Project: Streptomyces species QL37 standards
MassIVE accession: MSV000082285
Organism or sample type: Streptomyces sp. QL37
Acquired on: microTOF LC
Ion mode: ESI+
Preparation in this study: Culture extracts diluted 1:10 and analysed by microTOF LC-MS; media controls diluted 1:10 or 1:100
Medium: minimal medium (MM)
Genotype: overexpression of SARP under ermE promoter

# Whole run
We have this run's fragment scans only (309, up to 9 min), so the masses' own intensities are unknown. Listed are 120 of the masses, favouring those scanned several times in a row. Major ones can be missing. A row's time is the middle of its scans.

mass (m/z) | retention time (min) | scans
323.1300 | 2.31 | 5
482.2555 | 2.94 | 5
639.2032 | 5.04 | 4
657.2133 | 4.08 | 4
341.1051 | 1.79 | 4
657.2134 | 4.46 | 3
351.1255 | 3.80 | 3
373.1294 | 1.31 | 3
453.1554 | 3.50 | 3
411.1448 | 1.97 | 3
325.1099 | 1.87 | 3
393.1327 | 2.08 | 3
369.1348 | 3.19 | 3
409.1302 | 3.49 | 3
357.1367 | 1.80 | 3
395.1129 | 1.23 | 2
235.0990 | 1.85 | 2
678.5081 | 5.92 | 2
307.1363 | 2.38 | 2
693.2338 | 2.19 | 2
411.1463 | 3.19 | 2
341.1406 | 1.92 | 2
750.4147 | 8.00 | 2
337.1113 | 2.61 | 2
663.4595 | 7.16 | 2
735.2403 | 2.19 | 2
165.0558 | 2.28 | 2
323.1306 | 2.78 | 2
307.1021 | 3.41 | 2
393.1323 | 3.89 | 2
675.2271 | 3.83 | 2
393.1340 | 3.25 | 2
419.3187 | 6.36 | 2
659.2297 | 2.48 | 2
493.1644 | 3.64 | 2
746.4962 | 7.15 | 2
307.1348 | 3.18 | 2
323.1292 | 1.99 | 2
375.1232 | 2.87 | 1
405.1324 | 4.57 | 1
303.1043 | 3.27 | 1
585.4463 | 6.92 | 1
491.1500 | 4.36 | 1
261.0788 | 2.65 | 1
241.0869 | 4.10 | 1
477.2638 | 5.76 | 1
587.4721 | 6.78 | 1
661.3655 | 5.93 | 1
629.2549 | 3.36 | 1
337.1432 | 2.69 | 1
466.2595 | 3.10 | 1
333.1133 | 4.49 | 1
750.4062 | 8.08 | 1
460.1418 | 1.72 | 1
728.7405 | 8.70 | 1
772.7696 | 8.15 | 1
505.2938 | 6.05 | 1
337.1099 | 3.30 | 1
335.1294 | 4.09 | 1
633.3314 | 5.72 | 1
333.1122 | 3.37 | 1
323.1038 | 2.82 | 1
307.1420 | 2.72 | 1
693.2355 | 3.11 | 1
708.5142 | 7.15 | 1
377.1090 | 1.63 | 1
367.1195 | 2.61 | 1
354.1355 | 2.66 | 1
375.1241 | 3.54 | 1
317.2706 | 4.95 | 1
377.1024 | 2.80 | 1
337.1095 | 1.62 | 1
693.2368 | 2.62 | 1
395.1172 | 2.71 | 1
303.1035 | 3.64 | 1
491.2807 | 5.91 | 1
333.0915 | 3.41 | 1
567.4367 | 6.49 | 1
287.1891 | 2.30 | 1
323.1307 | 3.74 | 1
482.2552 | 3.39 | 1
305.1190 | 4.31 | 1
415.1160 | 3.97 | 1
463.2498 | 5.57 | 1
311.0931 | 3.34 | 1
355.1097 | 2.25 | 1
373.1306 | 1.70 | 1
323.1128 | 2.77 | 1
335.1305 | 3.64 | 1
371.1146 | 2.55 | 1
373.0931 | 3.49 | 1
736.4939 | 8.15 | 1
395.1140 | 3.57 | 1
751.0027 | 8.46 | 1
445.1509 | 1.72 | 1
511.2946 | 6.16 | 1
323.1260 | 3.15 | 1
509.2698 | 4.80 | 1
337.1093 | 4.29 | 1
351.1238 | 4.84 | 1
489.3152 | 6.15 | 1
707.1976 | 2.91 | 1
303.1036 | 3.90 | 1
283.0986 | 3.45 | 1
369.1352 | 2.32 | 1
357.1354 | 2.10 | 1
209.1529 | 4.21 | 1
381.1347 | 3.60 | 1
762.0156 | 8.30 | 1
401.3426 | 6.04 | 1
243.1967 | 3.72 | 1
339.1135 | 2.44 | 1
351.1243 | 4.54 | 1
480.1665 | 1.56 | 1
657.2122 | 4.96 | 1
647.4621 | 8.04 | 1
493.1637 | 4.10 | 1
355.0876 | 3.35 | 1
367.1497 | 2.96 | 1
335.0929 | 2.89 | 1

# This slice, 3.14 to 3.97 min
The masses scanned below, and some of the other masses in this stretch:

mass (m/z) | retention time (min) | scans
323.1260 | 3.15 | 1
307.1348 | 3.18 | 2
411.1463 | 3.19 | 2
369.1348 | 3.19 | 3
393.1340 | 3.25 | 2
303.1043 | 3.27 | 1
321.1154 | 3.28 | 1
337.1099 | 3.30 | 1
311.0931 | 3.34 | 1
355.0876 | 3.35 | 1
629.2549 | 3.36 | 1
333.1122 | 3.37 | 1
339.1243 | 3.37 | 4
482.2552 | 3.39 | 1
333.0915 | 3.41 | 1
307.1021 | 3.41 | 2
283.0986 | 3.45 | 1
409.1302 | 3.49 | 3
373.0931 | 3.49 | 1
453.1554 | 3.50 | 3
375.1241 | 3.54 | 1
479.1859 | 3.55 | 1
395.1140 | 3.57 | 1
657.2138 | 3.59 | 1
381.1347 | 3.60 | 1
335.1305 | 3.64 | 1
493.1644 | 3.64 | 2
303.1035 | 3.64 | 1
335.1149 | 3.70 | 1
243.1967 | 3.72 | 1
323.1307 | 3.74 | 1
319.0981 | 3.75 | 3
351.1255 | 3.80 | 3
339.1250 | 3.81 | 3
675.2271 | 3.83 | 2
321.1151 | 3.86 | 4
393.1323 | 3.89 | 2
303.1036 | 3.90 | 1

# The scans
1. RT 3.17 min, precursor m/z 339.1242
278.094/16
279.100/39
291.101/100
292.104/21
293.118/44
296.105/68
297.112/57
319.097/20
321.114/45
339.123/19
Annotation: C20H19O5+; most likely C20H18O5 as [M+H]+. No structure assigned. Estimated probability 0.70.
Structure candidates for C20H18O5 [M+H]+, most likely first: 0.06 COc1cccc2c1C1Oc3ccc4c(c3C2O1)C(=O)CC(C)(O)C4; 0.04 12-deoxo-12-hydroxy-8-O-methyltetrangomycin, COc1cccc2c1C(=O)c1ccc3c(c1C2O)C(=O)CC(C)(O)C3; 0.90 other
Peak assignments: 279.100: C18H15O3+ (C2H4O2 lost); 293.118: C19H17O3+ (CH2O2 lost); 297.112: C18H17O4+ (C2H2O lost); 321.114: C20H17O4+ (H2O lost); 339.123: C20H19O5+ (precursor)

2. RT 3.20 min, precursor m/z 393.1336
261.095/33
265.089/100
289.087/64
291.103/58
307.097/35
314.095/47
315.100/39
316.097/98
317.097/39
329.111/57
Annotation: Ranked ion formulas (unconfirmed): C15H25N2O8S+ 0.13. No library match.

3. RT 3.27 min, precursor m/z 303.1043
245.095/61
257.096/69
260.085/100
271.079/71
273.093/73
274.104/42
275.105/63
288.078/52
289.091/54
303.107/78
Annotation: Losses from the precursor: CH2O to 273.093, CH4O to 271.079, CH2O2 to 257.096. No confident formula. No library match.

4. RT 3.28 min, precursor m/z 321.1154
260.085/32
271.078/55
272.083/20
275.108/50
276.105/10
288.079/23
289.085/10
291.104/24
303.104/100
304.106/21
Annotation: Tentative composition C20H17O4+. Estimated probability 0.77.
Peak assignments: 271.078: C19H11O2+; 275.108: C19H15O2+ (CH2O2 lost); 303.104: C20H15O3+ (H2O lost)

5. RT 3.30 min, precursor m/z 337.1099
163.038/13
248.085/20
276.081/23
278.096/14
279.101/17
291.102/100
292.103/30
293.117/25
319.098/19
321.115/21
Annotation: The ion is C20H17O5+. Estimated probability 0.98.
Peak assignments: 163.038: C9H7O3+; 279.101: C18H15O3+ (C2H2O2 lost); 293.117: C19H17O3+ (CO2 lost); 319.098: C20H15O4+ (H2O lost)

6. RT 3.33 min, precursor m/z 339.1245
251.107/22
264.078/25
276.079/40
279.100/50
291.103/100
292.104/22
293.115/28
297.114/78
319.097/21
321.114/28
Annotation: The ion is C20H19O5+. Estimated probability 0.99.
Peak assignments: 251.107: C17H15O2+ (C3H4O3 lost); 279.100: C18H15O3+ (C2H4O2 lost); 293.115: C19H17O3+ (CH2O2 lost); 297.114: C18H17O4+ (C2H2O lost); 321.114: C20H17O4+ (H2O lost)

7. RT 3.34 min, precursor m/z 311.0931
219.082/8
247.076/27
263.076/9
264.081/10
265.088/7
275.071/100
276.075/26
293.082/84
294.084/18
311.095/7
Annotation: C18H15O5+; most likely C18H14O5 as [M+H]+. No structure assigned. Estimated probability 0.85.
Peak assignments: 219.082: C16H11O+ (C2H4O4 lost); 247.076: C17H11O2+ (CH2O2 + H2O lost); 265.088: C17H13O3+ (CH2O2 lost); 275.071: C18H11O3+ (2 H2O lost); 293.082: C18H13O4+ (H2O lost)

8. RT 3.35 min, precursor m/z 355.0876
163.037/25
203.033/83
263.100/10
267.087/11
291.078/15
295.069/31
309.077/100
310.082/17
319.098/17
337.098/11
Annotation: C19H15O7+; most likely C19H14O7 as [M+H]+. No structure assigned. This scan alone may not settle the call. Estimated probability 0.71.
Peak assignments: 203.033: C11H7O4+; 309.077: C18H13O5+ (CH2O2 lost)

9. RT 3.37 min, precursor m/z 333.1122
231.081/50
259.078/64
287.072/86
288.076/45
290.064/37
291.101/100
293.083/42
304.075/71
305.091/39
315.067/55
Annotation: Ranked ion formulas (unconfirmed): C16H18ClN4O2+ 0.21. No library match.

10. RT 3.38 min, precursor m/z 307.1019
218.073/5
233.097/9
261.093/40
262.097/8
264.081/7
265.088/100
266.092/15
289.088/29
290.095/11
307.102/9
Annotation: Losses from the precursor: H2O to 289.088, C2H2O to 265.088, CH2O2 to 261.093. Ranked ion formulas (unconfirmed): C16H19O4S+ 0.53. If C16H19O4S+: fragments: 289.088 C16H17O3S+, 265.088 C14H17O3S+, 261.093 C15H17O2S+, 233.097 C14H17OS+. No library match.

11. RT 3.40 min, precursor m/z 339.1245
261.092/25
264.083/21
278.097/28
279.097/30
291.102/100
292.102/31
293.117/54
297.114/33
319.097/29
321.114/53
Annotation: C20H19O5+; most likely C20H18O5 as [M+H]+. No structure assigned. Estimated probability 0.82.
Peak assignments: 261.092: C18H13O2+ (C2H6O3 lost); 293.117: C19H17O3+ (CH2O2 lost); 297.114: C18H17O4+ (C2H2O lost); 321.114: C20H17O4+ (H2O lost)

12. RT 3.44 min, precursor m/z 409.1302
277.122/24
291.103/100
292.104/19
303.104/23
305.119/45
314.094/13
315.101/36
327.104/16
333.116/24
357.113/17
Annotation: C23H21O7+; most likely C23H20O7 as [M+H]+. No structure assigned. Estimated probability 0.80.
Peak assignments: 277.122: C19H17O2+; 303.104: C20H15O3+; 305.119: C20H17O3+; 315.101: C21H15O3+ (C2H6O4 lost); 327.104: C22H15O3+; 333.116: C21H17O4+ (C2H4O3 lost)

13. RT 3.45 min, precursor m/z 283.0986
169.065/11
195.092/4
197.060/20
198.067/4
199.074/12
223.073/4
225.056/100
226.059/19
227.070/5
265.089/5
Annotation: C17H15O4+; most likely C17H14O4 as [M+H]+. No structure assigned. Estimated probability 0.92.
Peak assignments: 169.065: C12H9O+; 197.060: C13H9O2+ (C4H6O2 lost); 199.074: C13H11O2+ (C4H4O2 lost); 225.056: C14H9O3+ (C3H6O lost); 227.070: C14H11O3+ (C3H4O lost); 265.089: C17H13O3+ (H2O lost)

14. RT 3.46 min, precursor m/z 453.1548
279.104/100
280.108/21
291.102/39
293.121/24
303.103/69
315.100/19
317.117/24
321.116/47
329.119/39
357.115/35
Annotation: Tentative composition C25H25O8+. Estimated probability 0.83.
Peak assignments: 303.103: C20H15O3+; 315.100: C21H15O3+; 317.117: C21H17O3+; 321.116: C20H17O4+; 329.119: C22H17O3+; 357.115: C23H17O4+

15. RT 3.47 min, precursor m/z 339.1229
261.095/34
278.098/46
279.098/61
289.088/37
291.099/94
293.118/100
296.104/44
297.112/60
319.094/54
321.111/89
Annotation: C20H19O5+; most likely C20H18O5 as [M+H]+. No structure assigned. Estimated probability 0.82.
Peak assignments: 279.098: C18H15O3+ (C2H4O2 lost); 289.088: C19H13O3+; 293.118: C19H17O3+ (CH2O2 lost); 297.112: C18H17O4+ (C2H2O lost); 321.111: C20H17O4+ (H2O lost)

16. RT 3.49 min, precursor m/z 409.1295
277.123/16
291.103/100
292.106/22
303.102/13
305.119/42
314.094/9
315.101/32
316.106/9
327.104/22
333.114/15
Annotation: C23H21O7+; most likely C23H20O7 as [M+H]+. No structure assigned. Estimated probability 0.80.
Peak assignments: 277.123: C19H17O2+; 303.102: C20H15O3+; 305.119: C20H17O3+; 315.101: C21H15O3+ (C2H6O4 lost); 327.104: C22H15O3+; 333.114: C21H17O4+ (C2H4O3 lost)

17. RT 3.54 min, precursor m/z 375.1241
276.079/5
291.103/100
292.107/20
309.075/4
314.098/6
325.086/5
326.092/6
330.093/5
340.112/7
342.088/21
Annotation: No confident formula. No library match.

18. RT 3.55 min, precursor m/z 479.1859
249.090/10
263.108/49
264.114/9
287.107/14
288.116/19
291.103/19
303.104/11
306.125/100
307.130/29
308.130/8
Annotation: [M+H]+ of C29H25F3O3; a weak lead is CCOc1ccc(OCc2ccc(-c3ccc(-c4ccc(C(C)O)cc4)c(F)c3F)cc2)c(F)c1 or something close to it. Estimated probability 0.52.
Peak assignments: 303.104: C20H15O3+

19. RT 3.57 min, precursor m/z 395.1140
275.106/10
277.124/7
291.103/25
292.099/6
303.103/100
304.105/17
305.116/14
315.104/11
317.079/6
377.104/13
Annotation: C22H19O7+; most likely C22H18O7 as [M+H]+. No structure assigned. Estimated probability 0.96.
Peak assignments: 275.106: C19H15O2+; 277.124: C19H17O2+; 303.103: C20H15O3+ (C2H4O4 lost); 305.116: C20H17O3+ (C2H2O4 lost); 315.104: C21H15O3+ (CH4O4 lost); 317.079: C20H13O4+ (C2H6O3 lost); 377.104: C22H17O6+ (H2O lost)

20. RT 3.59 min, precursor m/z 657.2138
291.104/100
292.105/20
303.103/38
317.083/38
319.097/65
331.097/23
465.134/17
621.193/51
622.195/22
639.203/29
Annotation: Losses from the precursor: H2O to 639.203, 2 H2O to 621.193. Ranked ion formulas (unconfirmed): C33H38O12P+ 0.35; C28H37N2O16+ 0.10. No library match.

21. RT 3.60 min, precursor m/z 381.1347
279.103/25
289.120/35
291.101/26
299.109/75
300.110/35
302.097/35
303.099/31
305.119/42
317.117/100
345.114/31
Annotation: C22H21O6+; most likely C22H20O6 as [M+H]+. No structure assigned. Estimated probability 0.83.
Peak assignments: 279.103: C18H15O3+; 289.120: C20H17O2+ (C2H4O4 lost); 299.109: C21H15O2+; 303.099: C20H15O3+ (C2H6O3 lost); 305.119: C20H17O3+ (C2H4O3 lost); 317.117: C21H17O3+ (CH2O2 + H2O lost); 345.114: C22H17O4+ (2 H2O lost)

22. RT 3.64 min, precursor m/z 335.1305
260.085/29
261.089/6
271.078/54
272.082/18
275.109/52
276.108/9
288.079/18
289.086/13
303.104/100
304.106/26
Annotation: C21H19O4+; most likely C21H18O4 as [M+H]+. No structure assigned. Estimated probability 0.78.
Peak assignments: 271.078: C19H11O2+; 275.109: C19H15O2+ (C2H4O2 lost); 289.086: C19H13O3+ (C2H6O lost); 303.104: C20H15O3+ (CH4O lost)

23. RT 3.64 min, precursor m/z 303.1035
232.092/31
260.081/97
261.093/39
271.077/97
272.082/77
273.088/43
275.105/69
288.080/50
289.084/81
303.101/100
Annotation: The ion is C20H15O3+. Estimated probability 0.94.
Peak assignments: 261.093: C18H13O2+ (C2H2O lost); 271.077: C19H11O2+ (CH4O lost); 273.088: C19H13O2+ (CH2O lost); 275.105: C19H15O2+ (CO lost); 289.084: C19H13O3+ (CH2 lost); 303.101: C20H15O3+ (precursor)

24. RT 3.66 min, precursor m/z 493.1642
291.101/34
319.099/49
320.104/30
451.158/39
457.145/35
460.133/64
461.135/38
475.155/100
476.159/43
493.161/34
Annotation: Losses from the precursor: CH4O to 461.135. No confident formula. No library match.

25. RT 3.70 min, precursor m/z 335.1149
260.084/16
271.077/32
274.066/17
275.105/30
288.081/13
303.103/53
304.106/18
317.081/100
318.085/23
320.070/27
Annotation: Losses from the precursor: C2H5NO2 to 260.084. Ranked ion formulas (unconfirmed): C18H15N4O3+ 0.34. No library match.

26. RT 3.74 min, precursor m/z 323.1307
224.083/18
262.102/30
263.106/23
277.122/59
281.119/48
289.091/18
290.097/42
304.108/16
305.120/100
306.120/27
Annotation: Tentative composition C20H19O4+. Estimated probability 0.59.
Peak assignments: 263.106: C18H15O2+ (C2H4O2 lost); 277.122: C19H17O2+ (CH2O2 lost); 281.119: C18H17O3+ (C2H2O lost); 305.120: C20H17O3+ (H2O lost)

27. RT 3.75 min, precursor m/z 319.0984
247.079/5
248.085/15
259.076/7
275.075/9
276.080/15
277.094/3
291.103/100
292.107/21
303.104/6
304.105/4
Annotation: The ion is C20H15O4+. Estimated probability 0.98.
Peak assignments: 259.076: C18H11O2+ (C2H4O2 lost)

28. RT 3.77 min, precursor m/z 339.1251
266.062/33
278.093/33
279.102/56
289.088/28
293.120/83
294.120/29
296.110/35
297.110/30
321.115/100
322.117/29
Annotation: C20H19O5+; most likely C20H18O5 as [M+H]+. No structure assigned. Estimated probability 0.95.
Structure candidates for C20H18O5 [M+H]+, most likely first: 0.20 COc1cccc2c1C1Oc3ccc4c(c3C2O1)C(=O)CC(C)(O)C4; 0.03 12-deoxo-12-hydroxy-8-O-methyltetrangomycin, COc1cccc2c1C(=O)c1ccc3c(c1C2O)C(=O)CC(C)(O)C3; 0.03 Angucyclinone C, COc1cccc2c1COc1ccc3c(c1C2=O)C(=O)CC(C)(O)C3; 0.74 other
Peak assignments: 279.102: C18H15O3+ (C2H4O2 lost); 289.088: C19H13O3+; 293.120: C19H17O3+ (CH2O2 lost); 297.110: C18H17O4+ (C2H2O lost); 321.115: C20H17O4+ (H2O lost)

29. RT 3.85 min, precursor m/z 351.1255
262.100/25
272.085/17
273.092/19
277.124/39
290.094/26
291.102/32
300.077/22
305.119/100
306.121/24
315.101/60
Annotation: C21H19O5+; most likely C21H18O5 as [M+H]+. No structure assigned. Estimated probability 0.86.
Peak assignments: 273.092: C19H13O2+ (C2H6O3 lost); 277.124: C19H17O2+ (C2H2O3 lost); 305.119: C20H17O3+ (CH2O2 lost); 315.101: C21H15O3+ (2 H2O lost)

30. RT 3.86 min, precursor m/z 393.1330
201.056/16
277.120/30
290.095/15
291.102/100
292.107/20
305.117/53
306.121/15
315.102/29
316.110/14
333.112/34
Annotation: Tentative composition C23H21O6+. Estimated probability 0.77.
Peak assignments: 201.056: C12H9O3+; 277.120: C19H17O2+; 305.117: C20H17O3+ (C3H4O3 lost); 315.102: C21H15O3+ (C2H6O3 lost); 333.112: C21H17O4+ (C2H4O2 lost)

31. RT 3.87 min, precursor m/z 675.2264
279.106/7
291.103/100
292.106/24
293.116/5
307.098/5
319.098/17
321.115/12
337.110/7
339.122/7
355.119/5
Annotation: Ranked ion formulas (unconfirmed): C28H39N2O17+ 0.14. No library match.

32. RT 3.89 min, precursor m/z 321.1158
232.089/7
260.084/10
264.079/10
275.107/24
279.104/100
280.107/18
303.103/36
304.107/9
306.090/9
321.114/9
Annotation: Tentative composition C20H17O4+. Estimated probability 0.77.
Peak assignments: 275.107: C19H15O2+ (CH2O2 lost); 279.104: C18H15O3+ (C2H2O lost); 303.103: C20H15O3+ (H2O lost); 321.114: C20H17O4+ (precursor)

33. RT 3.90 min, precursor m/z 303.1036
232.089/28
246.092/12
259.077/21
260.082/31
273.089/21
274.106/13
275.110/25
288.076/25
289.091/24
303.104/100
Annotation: Tentative composition C20H15O3+. Estimated probability 0.81.
Peak assignments: 259.077: C18H11O2+ (C2H4O lost); 273.089: C19H13O2+ (CH2O lost); 303.104: C20H15O3+ (precursor)

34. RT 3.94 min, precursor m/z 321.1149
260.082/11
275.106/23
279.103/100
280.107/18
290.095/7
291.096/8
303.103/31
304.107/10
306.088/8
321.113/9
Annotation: Tentative composition C20H17O4+. Estimated probability 0.77.
Peak assignments: 275.106: C19H15O2+ (CH2O2 lost); 279.103: C18H15O3+ (C2H2O lost); 303.103: C20H15O3+ (H2O lost); 321.113: C20H17O4+ (precursor)

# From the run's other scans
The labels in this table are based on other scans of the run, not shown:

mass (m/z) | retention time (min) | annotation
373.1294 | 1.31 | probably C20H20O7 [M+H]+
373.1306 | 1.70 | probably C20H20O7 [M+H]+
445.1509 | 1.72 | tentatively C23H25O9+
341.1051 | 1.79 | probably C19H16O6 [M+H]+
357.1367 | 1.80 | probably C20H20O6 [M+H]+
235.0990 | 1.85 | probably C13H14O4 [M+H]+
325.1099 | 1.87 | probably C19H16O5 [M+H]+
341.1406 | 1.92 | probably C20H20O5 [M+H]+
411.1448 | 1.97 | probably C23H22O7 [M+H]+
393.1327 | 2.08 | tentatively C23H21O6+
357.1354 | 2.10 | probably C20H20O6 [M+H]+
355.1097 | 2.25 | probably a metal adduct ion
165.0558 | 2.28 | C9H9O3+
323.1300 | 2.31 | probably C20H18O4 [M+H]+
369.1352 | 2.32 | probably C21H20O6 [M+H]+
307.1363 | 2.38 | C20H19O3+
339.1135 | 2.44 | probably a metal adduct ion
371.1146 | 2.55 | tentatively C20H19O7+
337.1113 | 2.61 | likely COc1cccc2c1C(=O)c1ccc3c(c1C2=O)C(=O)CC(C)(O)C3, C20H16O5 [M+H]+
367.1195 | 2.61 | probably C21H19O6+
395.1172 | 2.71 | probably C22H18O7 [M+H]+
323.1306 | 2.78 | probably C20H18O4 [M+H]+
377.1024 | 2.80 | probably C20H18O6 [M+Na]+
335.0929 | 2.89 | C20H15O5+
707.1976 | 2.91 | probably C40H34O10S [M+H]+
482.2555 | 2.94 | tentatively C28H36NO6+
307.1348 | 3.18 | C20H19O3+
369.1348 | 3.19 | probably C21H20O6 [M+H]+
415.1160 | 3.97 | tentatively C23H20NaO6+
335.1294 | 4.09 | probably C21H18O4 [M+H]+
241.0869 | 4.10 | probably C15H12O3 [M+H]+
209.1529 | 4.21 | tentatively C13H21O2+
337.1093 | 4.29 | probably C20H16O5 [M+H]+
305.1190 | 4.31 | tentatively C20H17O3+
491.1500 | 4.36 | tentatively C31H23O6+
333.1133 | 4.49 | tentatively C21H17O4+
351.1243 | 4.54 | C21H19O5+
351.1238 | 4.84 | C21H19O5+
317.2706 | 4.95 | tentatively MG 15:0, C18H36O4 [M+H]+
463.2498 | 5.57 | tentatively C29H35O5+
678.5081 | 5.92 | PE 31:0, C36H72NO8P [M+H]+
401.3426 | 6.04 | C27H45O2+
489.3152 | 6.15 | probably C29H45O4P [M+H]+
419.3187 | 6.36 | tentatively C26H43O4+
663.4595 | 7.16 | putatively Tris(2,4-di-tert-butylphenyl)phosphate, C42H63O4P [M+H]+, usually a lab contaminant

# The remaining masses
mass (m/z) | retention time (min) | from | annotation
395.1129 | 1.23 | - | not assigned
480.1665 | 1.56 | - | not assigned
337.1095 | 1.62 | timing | probably [M+H-2H2O]+ of the molecule that gives 373.1306 (C20H20O7)
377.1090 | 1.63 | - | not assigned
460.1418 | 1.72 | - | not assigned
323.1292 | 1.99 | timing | probably [M+H-H2O]+ of the molecule that gives 341.1406 (C20H20O5)
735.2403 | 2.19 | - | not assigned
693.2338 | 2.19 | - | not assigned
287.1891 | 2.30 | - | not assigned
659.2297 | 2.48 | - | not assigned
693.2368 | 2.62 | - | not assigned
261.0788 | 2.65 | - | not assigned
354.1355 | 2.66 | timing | probably [M+NH4]+ of the molecule that gives 337.1113 (C20H16O5)
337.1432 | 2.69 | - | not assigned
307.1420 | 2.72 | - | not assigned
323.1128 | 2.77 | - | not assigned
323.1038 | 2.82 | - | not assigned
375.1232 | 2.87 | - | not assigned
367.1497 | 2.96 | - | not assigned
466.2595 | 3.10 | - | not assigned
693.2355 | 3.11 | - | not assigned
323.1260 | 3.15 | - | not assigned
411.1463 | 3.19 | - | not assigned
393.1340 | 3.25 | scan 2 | not assigned
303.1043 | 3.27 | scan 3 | not assigned
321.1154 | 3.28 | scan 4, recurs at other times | tentatively C20H17O4+ (perhaps background, or a peak's tail)
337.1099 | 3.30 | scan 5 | C20H17O5+
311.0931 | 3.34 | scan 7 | probably C18H14O5 [M+H]+
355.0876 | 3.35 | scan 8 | probably C19H14O7 [M+H]+
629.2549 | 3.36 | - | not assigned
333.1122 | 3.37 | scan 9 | not assigned
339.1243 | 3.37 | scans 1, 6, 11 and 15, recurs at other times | probably C20H18O5 [M+H]+ (perhaps background, or a peak's tail)
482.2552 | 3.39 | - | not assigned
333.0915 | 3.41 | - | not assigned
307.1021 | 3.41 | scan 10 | not assigned
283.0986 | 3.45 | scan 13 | probably C17H14O4 [M+H]+
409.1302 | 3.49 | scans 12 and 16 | probably C23H20O7 [M+H]+
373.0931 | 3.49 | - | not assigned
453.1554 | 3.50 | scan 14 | tentatively C25H25O8+
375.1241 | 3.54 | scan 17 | not assigned
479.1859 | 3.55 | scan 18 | tentatively CCOc1ccc(OCc2ccc(-c3ccc(-c4ccc(C(C)O)cc4)c(F)c3F)cc2)c(F)c1 or an isomer, C29H25F3O3 [M+H]+
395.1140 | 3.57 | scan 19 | probably C22H18O7 [M+H]+
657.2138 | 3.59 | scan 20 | not assigned
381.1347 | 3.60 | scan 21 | probably C22H20O6 [M+H]+
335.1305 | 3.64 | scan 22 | probably C21H18O4 [M+H]+
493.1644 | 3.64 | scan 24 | not assigned
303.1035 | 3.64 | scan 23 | C20H15O3+
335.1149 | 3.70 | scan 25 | not assigned
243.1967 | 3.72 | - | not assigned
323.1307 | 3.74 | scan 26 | tentatively C20H19O4+
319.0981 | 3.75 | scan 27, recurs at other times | C20H15O4+ (perhaps background, or a peak's tail)
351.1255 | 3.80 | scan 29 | probably C21H18O5 [M+H]+
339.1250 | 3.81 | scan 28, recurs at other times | probably C20H18O5 [M+H]+ (perhaps background, or a peak's tail)
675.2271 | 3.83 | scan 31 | not assigned
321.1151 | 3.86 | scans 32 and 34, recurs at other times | tentatively C20H17O4+ (perhaps background, or a peak's tail)
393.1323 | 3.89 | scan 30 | tentatively C23H21O6+
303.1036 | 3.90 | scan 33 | tentatively C20H15O3+
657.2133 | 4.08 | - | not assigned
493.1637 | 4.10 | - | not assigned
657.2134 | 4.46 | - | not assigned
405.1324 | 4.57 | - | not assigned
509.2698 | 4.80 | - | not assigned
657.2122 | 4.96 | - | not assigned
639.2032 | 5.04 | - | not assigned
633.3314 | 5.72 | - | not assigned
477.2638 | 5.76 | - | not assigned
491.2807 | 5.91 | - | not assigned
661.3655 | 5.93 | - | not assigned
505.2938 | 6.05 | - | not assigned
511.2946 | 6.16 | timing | probably [M+Na]+ of the molecule that gives 489.3152 (C29H45O4P)
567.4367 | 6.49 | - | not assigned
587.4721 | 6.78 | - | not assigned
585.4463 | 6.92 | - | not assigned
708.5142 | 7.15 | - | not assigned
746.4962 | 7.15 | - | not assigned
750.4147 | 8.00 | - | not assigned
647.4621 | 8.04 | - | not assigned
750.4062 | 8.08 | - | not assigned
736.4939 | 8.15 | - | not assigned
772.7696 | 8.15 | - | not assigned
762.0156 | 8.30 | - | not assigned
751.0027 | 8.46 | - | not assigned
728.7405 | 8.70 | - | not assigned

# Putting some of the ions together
- At 1.70 min, 2 masses probably come from one molecule, C20H20O7: 373.1306 [M+H]+ and 337.1095 [M+H-2H2O]+.
- At 1.92 min, 2 masses probably come from one molecule, C20H20O5: 341.1406 [M+H]+ and 323.1292 [M+H-H2O]+.
- At 2.61 min, 2 masses probably come from one molecule, likely COc1cccc2c1C(=O)c1ccc3c(c1C2=O)C(=O)CC(C)(O)C3 (C20H16O5): 337.1113 [M+H]+ and 354.1355 [M+NH4]+.
- At 6.15 min, 2 masses probably come from one molecule, C29H45O4P: 489.3152 [M+H]+ and 511.2946 [M+Na]+.